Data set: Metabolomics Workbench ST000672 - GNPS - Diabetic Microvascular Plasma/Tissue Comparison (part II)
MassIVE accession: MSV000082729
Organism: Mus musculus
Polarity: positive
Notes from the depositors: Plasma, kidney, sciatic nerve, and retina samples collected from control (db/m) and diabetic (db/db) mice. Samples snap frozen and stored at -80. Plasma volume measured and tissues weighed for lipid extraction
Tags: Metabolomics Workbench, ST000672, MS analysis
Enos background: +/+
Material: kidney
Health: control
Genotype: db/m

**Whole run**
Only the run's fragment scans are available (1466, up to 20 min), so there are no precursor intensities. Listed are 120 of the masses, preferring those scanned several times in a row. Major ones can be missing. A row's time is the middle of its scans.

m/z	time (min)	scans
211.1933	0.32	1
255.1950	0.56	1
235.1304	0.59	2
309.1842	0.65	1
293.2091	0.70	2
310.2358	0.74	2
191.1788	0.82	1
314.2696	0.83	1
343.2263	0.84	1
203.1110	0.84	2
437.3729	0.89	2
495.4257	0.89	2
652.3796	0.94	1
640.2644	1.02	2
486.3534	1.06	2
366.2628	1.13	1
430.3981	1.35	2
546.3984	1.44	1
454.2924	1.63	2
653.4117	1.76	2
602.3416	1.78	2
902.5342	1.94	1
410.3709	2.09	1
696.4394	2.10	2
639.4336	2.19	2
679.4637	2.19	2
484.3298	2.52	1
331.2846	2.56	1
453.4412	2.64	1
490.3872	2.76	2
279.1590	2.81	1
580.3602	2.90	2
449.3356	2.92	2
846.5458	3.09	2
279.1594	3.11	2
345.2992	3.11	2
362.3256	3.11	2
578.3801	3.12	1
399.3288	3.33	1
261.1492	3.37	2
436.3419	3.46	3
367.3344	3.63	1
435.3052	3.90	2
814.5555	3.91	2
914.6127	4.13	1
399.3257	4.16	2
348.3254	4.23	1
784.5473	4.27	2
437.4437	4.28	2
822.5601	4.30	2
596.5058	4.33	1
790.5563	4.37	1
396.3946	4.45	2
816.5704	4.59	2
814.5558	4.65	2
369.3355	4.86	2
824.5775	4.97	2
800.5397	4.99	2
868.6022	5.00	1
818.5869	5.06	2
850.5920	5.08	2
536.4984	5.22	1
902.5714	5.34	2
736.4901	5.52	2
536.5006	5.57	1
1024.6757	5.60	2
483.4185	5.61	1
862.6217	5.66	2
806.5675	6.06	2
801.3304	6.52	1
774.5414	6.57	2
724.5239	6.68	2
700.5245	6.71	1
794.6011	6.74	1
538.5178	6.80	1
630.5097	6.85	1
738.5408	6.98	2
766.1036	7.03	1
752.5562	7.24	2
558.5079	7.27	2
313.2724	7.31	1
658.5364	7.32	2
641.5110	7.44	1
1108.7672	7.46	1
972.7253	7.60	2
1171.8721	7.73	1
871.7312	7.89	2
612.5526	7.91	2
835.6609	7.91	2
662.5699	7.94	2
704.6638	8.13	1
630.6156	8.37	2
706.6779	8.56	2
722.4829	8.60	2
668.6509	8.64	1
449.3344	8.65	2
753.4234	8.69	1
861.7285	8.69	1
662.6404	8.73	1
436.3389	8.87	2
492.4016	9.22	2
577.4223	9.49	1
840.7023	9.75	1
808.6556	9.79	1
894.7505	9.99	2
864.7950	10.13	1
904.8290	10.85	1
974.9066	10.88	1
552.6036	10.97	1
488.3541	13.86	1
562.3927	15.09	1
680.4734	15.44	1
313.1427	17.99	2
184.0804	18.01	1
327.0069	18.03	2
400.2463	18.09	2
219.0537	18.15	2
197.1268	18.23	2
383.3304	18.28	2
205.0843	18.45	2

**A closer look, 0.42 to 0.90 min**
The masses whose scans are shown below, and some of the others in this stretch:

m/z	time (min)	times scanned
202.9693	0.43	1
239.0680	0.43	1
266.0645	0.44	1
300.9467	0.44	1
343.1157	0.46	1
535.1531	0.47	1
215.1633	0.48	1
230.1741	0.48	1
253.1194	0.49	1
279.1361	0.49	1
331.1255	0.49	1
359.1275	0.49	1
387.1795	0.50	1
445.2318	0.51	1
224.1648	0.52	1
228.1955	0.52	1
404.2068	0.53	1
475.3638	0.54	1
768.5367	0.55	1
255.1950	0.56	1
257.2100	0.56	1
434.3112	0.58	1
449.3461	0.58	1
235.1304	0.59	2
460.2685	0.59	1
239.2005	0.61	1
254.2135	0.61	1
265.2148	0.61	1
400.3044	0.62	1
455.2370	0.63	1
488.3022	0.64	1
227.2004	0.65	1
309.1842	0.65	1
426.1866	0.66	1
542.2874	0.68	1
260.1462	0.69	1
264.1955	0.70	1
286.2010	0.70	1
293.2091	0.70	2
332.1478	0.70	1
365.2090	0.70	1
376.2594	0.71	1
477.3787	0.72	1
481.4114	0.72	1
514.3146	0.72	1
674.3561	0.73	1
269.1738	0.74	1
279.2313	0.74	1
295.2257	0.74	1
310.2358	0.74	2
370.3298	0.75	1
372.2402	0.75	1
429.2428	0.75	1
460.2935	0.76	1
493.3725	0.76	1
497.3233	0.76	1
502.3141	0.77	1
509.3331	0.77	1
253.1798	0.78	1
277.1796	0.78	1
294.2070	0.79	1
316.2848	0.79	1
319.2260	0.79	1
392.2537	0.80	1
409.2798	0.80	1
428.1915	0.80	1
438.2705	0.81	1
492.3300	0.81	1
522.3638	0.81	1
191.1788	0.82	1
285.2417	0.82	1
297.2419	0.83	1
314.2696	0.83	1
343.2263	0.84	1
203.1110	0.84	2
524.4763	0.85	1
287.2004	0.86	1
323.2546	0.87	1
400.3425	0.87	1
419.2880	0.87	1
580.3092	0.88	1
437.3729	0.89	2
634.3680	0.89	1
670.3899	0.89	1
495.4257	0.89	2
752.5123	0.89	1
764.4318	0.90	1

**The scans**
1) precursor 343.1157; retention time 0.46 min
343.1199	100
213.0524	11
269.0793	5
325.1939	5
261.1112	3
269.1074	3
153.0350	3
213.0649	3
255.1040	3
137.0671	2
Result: Ion formula probably C19H19O6+.

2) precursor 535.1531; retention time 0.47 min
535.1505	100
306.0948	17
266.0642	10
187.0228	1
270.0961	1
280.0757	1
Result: Candidate ion formulas, none certain: C24H27N2O12+ 0.17. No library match.

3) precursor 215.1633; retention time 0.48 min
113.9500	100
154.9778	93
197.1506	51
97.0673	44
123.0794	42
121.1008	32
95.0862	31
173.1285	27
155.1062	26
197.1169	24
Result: Small ions: 95.0862 C7H11+. No confident formula. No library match.

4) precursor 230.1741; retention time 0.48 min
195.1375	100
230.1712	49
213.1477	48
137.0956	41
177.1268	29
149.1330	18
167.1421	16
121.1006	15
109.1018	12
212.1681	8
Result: Likely formula C12H20O3 ([M+NH4]+, ion C12H24NO3+). Likely class: Lactones.
Fragment ions: 109.1018 = C8H13+; 121.1006 = C9H13+; 137.0956 = C9H13O+; 149.1330 = C11H17+; 167.1421 = C11H19O+ (loss of CH5NO2); 177.1268 = C12H17O+ (loss of 2 H2O + NH3); 195.1375 = C12H19O2+ (loss of H2O + NH3); 213.1477 = C12H21O3+ (loss of NH3)

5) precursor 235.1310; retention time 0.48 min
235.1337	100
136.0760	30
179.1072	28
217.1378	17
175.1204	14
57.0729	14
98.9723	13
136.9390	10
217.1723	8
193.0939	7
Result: No confident formula. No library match.

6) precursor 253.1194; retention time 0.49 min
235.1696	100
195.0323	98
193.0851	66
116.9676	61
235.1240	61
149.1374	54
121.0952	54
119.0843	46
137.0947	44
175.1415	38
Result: Ion formula probably C12H22KO3+. This ion alone may not settle the call.

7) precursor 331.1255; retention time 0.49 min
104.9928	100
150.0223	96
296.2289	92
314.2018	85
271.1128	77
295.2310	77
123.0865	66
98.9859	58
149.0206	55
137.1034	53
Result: No confident formula. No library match.

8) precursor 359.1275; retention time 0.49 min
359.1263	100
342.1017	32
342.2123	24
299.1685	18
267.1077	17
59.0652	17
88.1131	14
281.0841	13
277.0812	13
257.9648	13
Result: Neutral losses: NH3 to 342.1017, C6H6 to 281.0841. Small ions: 88.1131 C5H14N+. No confident formula. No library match.

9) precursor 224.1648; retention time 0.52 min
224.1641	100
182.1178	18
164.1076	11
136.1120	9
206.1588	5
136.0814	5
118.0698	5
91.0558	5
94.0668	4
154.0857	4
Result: Likely formula C13H21NO2 ([M+H]+, ion C13H22NO2+).
Structure candidates for C13H21NO2 [M+H]+, most likely first: Toliprolol, Cc1cccc(OCC(O)CNC(C)C)c1, p=0.07; 2-butanoyl-5,5-dimethyl-3-methyliminocyclohexan-1-one, CCCC(=O)C1C(=O)CC(C)(C)CC1=NC, p=0.04; something else, p=0.89
Fragment ions: 136.1120 = C9H14N+ (loss of C4H8O2); 154.0857 = C8H12NO2+ (loss of C5H10); 164.1076 = C10H14NO+ (loss of C3H8O); 182.1178 = C10H16NO2+ (loss of C3H6); 224.1641 = C13H22NO2+ (precursor)

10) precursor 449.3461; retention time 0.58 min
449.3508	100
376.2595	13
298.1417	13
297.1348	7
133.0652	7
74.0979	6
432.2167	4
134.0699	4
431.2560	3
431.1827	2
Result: No confident formula. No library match.

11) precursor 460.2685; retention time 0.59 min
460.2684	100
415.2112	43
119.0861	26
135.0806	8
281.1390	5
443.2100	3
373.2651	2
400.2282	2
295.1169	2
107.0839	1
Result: Ion formula probably C26H38NO6+.
Fragment ions: 119.0861 = C9H11+; 135.0806 = C9H11O+; 281.1390 = C15H21O5+; 415.2112 = C24H31O6+ (loss of C2H7N); 460.2684 = C26H38NO6+ (precursor)

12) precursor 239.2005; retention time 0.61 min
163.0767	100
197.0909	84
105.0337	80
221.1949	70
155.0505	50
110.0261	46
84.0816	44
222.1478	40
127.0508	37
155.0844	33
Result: No confident formula. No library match.

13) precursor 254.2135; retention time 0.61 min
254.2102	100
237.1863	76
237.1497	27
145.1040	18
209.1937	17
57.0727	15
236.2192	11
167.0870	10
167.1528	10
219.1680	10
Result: Neutral losses: CH3NO to 209.1937. No confident formula. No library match.

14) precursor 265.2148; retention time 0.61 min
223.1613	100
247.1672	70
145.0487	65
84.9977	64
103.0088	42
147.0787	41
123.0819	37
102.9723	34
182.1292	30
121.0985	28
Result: No confident formula. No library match.

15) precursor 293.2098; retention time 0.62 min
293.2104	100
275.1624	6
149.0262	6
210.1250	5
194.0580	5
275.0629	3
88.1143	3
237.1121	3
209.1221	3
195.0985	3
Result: Ion formula probably C16H30NaO3+. This ion alone may not settle the call.

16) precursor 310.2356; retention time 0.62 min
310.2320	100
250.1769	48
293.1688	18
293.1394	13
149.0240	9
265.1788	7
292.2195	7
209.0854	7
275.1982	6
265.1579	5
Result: Neutral losses: H2O + NH3 to 275.1982, C2H7N to 265.1788. No confident formula. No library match.

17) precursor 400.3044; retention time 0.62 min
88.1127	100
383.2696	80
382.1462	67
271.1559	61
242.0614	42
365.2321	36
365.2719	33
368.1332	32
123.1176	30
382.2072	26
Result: Small ions: 123.1176 C9H15+, 88.1127 C5H14N+. No confident formula. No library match.

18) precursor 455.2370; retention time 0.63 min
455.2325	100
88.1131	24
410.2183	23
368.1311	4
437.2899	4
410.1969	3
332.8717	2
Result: Neutral losses: CH3NO to 410.2183. Small ions: 88.1131 C5H14N+. No confident formula. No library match.

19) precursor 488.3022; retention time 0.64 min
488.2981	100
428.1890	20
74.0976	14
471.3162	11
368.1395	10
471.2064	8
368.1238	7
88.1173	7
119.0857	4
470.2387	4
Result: Small ions: 119.0857 C9H11+, 74.0976 C4H12N+. No confident formula. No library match.

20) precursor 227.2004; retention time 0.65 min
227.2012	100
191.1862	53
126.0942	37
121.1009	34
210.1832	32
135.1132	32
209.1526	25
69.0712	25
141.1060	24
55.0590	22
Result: Ion formula probably C14H27O2+. Some main peaks are unassigned, so the spectrum may be mixed.

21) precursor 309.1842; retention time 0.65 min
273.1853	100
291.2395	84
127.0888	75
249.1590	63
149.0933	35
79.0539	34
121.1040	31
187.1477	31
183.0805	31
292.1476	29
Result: Ion formula probably C21H25O2+.

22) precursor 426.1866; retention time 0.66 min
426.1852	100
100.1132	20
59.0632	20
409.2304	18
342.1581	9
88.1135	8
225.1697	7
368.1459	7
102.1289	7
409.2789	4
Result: Ion formula C22H29NNaO6+; adduct and structure open. This ion alone may not settle the call.

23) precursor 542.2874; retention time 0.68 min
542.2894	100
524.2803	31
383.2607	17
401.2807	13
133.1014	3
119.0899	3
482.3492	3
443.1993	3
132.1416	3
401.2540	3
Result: Neutral losses: H2O to 524.2803. Small ions: 133.1014 C10H13+. Candidate ion formulas, none certain: C26H44N3O7S+ 0.18. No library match.

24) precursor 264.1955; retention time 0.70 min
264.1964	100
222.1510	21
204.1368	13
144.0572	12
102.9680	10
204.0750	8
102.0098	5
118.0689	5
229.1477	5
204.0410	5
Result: Likely formula C16H25NO2 ([M+H]+, ion C16H26NO2+).

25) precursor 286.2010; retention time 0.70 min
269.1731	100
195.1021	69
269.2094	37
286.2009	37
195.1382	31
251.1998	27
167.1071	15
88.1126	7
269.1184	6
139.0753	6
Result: Likely formula C15H24O4 ([M+NH4]+, ion C15H28NO4+).
Fragment ions: 139.0753 = C8H11O2+; 167.1071 = C10H15O2+; 195.1382 = C12H19O2+ (loss of C3H9NO2); 269.1731 = C15H25O4+ (loss of NH3); 286.2009 = C15H28NO4+ (precursor)

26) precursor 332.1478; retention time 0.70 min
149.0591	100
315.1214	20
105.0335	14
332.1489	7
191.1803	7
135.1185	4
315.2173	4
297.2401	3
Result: [M+NH4]+ of C18H18O5, probably Diethylene glycol dibenzoate, O=C(OCCOCCOC(=O)c1ccccc1)c1ccccc1. Likely class: Benzene and substituted derivatives.
Structure candidates for C18H18O5 [M+NH4]+, most likely first: Diethylene glycol dibenzoate, O=C(OCCOCCOC(=O)c1ccccc1)c1ccccc1, p=0.85; something else, p=0.15
Fragment ions: 105.0335 = C7H5O+ benzoyl; 149.0591 = C9H9O2+ (*CCOC(=O)c1ccccc1); 315.1214 = C18H19O5+ (loss of NH3); 332.1489 = C18H22NO5+ (precursor)

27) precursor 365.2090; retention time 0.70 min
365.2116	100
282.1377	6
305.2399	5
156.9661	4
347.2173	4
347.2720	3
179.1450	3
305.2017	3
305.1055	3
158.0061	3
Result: Ion formula probably C22H30NaO3+. This ion alone may not settle the call.

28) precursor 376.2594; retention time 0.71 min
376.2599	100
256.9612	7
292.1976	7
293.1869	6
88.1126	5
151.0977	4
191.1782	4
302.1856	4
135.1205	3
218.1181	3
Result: Ion formula probably C21H34N3O3+. A better scan would help confirm this.

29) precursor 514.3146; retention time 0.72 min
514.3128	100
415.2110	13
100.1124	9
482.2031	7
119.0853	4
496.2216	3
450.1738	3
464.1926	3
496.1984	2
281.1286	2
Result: Small ions: 119.0853 C9H11+, 100.1124 C6H14N+. No confident formula. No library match.

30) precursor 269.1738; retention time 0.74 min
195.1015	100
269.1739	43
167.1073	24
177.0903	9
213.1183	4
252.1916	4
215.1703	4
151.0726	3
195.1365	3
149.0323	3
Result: Appears at about the same time as scan 25, and together they fit one molecule, C15H24O4, as [M+NH4]+ there and [M+H]+ here. That would make the ion C15H25O4+.
Fragment ions: 167.1073 = C10H15O2+; 195.1015 = C11H15O3+ (loss of C4H10O); 269.1739 = C15H25O4+ (precursor)

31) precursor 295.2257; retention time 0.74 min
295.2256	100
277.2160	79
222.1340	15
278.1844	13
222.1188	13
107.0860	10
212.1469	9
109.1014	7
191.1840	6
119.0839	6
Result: Likely formula C18H30O3 ([M+H]+, ion C18H31O3+).
Fragment ions: 107.0860 = C8H11+; 109.1014 = C8H13+; 277.2160 = C18H29O2+ (loss of H2O); 295.2256 = C18H31O3+ (precursor)

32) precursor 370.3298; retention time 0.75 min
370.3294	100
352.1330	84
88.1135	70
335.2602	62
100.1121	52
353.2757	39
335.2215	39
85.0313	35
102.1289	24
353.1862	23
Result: Ion formula probably C22H44NO3+.

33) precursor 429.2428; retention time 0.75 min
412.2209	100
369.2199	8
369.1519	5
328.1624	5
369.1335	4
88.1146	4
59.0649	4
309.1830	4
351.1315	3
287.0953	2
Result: Candidate ion formulas, none certain: C17H37N2O10+ 0.10. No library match.

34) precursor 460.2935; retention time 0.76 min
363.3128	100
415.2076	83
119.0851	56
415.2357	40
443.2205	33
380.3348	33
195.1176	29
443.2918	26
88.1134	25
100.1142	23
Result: Neutral losses: C2H7N to 415.2357. Small ions: 88.1134 C5H14N+. No confident formula. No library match.

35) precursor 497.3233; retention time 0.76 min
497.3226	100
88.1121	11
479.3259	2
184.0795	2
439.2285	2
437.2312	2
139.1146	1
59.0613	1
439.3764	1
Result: Small ions: 88.1121 C5H14N+, 59.0613 C2H7N2+. No confident formula. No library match.

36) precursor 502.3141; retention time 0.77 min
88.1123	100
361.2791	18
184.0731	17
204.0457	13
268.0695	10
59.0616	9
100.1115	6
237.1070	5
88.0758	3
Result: Small ions: 100.1115 C6H14N+, 88.1123 C5H14N+, 59.0616 C2H7N2+. No confident formula. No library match.

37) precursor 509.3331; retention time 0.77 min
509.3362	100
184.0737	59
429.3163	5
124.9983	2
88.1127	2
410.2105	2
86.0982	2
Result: Ion formula C24H50N2O7P+; adduct and structure open.
Structure candidates for C24H49N2O7P [M+H]+, most likely first: CCCCCCCCCCCCCCCC(=O)NC(COP(=O)([O-])OCC[N+](C)(C)C)C(=O)O, p=0.14; something else, p=0.86

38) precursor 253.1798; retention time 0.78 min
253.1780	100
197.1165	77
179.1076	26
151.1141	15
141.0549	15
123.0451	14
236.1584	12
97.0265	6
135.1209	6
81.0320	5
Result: Ion formula probably C15H25O3+. This ion alone may not settle the call.
Fragment ions: 123.0451 = C7H7O2+; 141.0549 = C7H9O3+; 179.1076 = C11H15O2+ (loss of C4H10O); 197.1165 = C11H17O3+ (loss of C4H8); 253.1780 = C15H25O3+ (precursor)

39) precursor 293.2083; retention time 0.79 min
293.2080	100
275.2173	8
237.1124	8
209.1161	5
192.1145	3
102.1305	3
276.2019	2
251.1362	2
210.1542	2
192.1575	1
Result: Ion formula C16H30NaO3+; adduct and structure open. This ion alone may not settle the call.

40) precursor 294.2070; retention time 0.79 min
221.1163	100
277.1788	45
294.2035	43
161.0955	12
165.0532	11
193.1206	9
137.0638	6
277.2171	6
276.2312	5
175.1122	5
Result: Ion formula probably C17H28NO3+. A better scan would help confirm this.
Fragment ions: 161.0955 = C11H13O+; 175.1122 = C12H15O+; 221.1163 = C13H17O3+ (loss of C4H11N); 277.1788 = C17H25O3+ (loss of NH3); 294.2035 = C17H28NO3+ (precursor)

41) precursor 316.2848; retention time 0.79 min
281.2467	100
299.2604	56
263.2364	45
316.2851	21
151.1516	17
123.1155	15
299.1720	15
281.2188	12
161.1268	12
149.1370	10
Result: Ion formula C18H38NO3+; adduct and structure open. Likely class: Fatty Acyls. A better scan would help confirm this.
Structure candidates for C18H34O3 [M+NH4]+, most likely first: 12-Oxooctadecanoic acid, CCCCCCC(=O)CCCCCCCCCCC(=O)O, p=0.29; 10-Oxooctadecanoic acid, CCCCCCCCC(=O)CCCCCCCCC(=O)O, p=0.09; 9-Oxooctadecanoic acid, CCCCCCCCCC(=O)CCCCCCCC(=O)O, p=0.05; 8-oxo-octadecanoic acid, CCCCCCCCCCC(=O)CCCCCCC(=O)O, p=0.03; something else, p=0.54
Fragment ions: 263.2364 = C18H31O+ (loss of 2 H2O + NH3); 281.2467 = C18H33O2+ (loss of H2O + NH3); 299.2604 = C18H35O3+ (loss of NH3); 316.2851 = C18H38NO3+ (precursor)

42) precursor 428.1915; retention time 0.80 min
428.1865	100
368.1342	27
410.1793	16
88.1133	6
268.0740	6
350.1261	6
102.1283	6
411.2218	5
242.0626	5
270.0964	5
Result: Small ions: 102.1283 C6H16N+, 88.1133 C5H14N+. No confident formula. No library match.

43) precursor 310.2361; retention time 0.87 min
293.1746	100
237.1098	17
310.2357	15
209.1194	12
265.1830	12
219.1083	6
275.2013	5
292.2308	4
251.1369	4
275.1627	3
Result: Ion formula probably C18H32NO3+. Some main peaks are unassigned, so the spectrum may be mixed.

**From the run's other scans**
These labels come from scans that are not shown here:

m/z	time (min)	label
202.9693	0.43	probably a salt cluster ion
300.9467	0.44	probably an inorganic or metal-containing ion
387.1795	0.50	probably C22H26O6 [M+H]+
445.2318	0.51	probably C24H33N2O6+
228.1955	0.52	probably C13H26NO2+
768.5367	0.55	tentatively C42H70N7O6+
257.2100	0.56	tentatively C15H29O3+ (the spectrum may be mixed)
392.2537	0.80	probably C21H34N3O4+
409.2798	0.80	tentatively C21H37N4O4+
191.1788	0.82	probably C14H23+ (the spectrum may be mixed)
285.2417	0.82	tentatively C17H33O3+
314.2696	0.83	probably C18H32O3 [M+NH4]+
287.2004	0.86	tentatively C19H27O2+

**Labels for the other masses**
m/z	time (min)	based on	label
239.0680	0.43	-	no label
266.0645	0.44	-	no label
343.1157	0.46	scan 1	tentatively C19H19O6+
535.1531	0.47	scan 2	no label
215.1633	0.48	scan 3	no label
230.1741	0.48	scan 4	probably C12H20O3 [M+NH4]+
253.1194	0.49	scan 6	tentatively C12H22KO3+
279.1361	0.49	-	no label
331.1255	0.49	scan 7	no label
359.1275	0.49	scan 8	no label
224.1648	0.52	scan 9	probably C13H21NO2 [M+H]+
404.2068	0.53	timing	probably [M+NH4]+ of the molecule that gives 387.1795 (C22H26O6)
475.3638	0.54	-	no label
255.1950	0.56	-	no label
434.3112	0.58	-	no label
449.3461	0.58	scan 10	no label
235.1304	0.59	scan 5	no label
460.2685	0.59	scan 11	tentatively C26H38NO6+
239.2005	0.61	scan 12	no label
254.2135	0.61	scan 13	no label
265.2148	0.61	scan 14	no label
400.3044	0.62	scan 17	no label
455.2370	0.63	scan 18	no label
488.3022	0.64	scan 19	no label
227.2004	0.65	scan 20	tentatively C14H27O2+ (the spectrum may be mixed)
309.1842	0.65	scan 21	tentatively C21H25O2+
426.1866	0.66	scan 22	probably C22H29NNaO6+
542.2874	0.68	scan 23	no label
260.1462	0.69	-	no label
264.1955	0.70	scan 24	probably C16H25NO2 [M+H]+
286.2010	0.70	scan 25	probably C15H24O4 [M+NH4]+
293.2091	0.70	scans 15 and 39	tentatively C16H30NaO3+
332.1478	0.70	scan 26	likely Diethylene glycol dibenzoate, C18H18O5 [M+NH4]+, usually a lab contaminant
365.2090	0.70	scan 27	tentatively C22H30NaO3+
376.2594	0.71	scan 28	tentatively C21H34N3O3+
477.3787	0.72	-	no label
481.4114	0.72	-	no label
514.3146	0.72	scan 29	no label
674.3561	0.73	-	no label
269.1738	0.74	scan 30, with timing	probably [M+H]+ of the molecule that gives 286.2010 (C15H24O4)
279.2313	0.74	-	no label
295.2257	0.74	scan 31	probably C18H30O3 [M+H]+
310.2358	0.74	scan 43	tentatively C18H32NO3+ (the spectrum may be mixed)
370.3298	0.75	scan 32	tentatively C22H44NO3+
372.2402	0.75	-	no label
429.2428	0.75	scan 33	no label
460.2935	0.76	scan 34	no label
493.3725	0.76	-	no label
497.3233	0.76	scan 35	no label
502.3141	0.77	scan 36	no label
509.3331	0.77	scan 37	C24H50N2O7P+
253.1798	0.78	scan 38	tentatively C15H25O3+
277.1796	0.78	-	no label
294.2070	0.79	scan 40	tentatively C17H28NO3+
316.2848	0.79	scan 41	probably C18H38NO3+
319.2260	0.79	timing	probably [M+Na]+ of the molecule that gives 314.2696 (C18H32O3)
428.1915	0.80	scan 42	no label
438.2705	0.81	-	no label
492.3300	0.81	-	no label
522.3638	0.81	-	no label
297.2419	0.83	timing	probably [M+H]+ of the molecule that gives 314.2696 (C18H32O3)
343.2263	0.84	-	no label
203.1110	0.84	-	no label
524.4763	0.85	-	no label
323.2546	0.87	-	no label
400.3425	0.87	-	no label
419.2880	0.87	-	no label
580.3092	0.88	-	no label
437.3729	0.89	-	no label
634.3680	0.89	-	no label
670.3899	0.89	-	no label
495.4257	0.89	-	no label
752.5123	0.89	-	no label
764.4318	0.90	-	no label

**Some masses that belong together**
- At 0.50 min, 2 masses probably come from one molecule, C22H26O6: 387.1795 [M+H]+ and 404.2068 [M+NH4]+.
- At 0.70 min, 2 masses probably come from one molecule, C15H24O4: 286.2010 [M+NH4]+ and 269.1738 [M+H]+.
- At 0.83 min, 3 masses probably come from one molecule, C18H32O3: 314.2696 [M+NH4]+, 297.2419 [M+H]+ and 319.2260 [M+Na]+.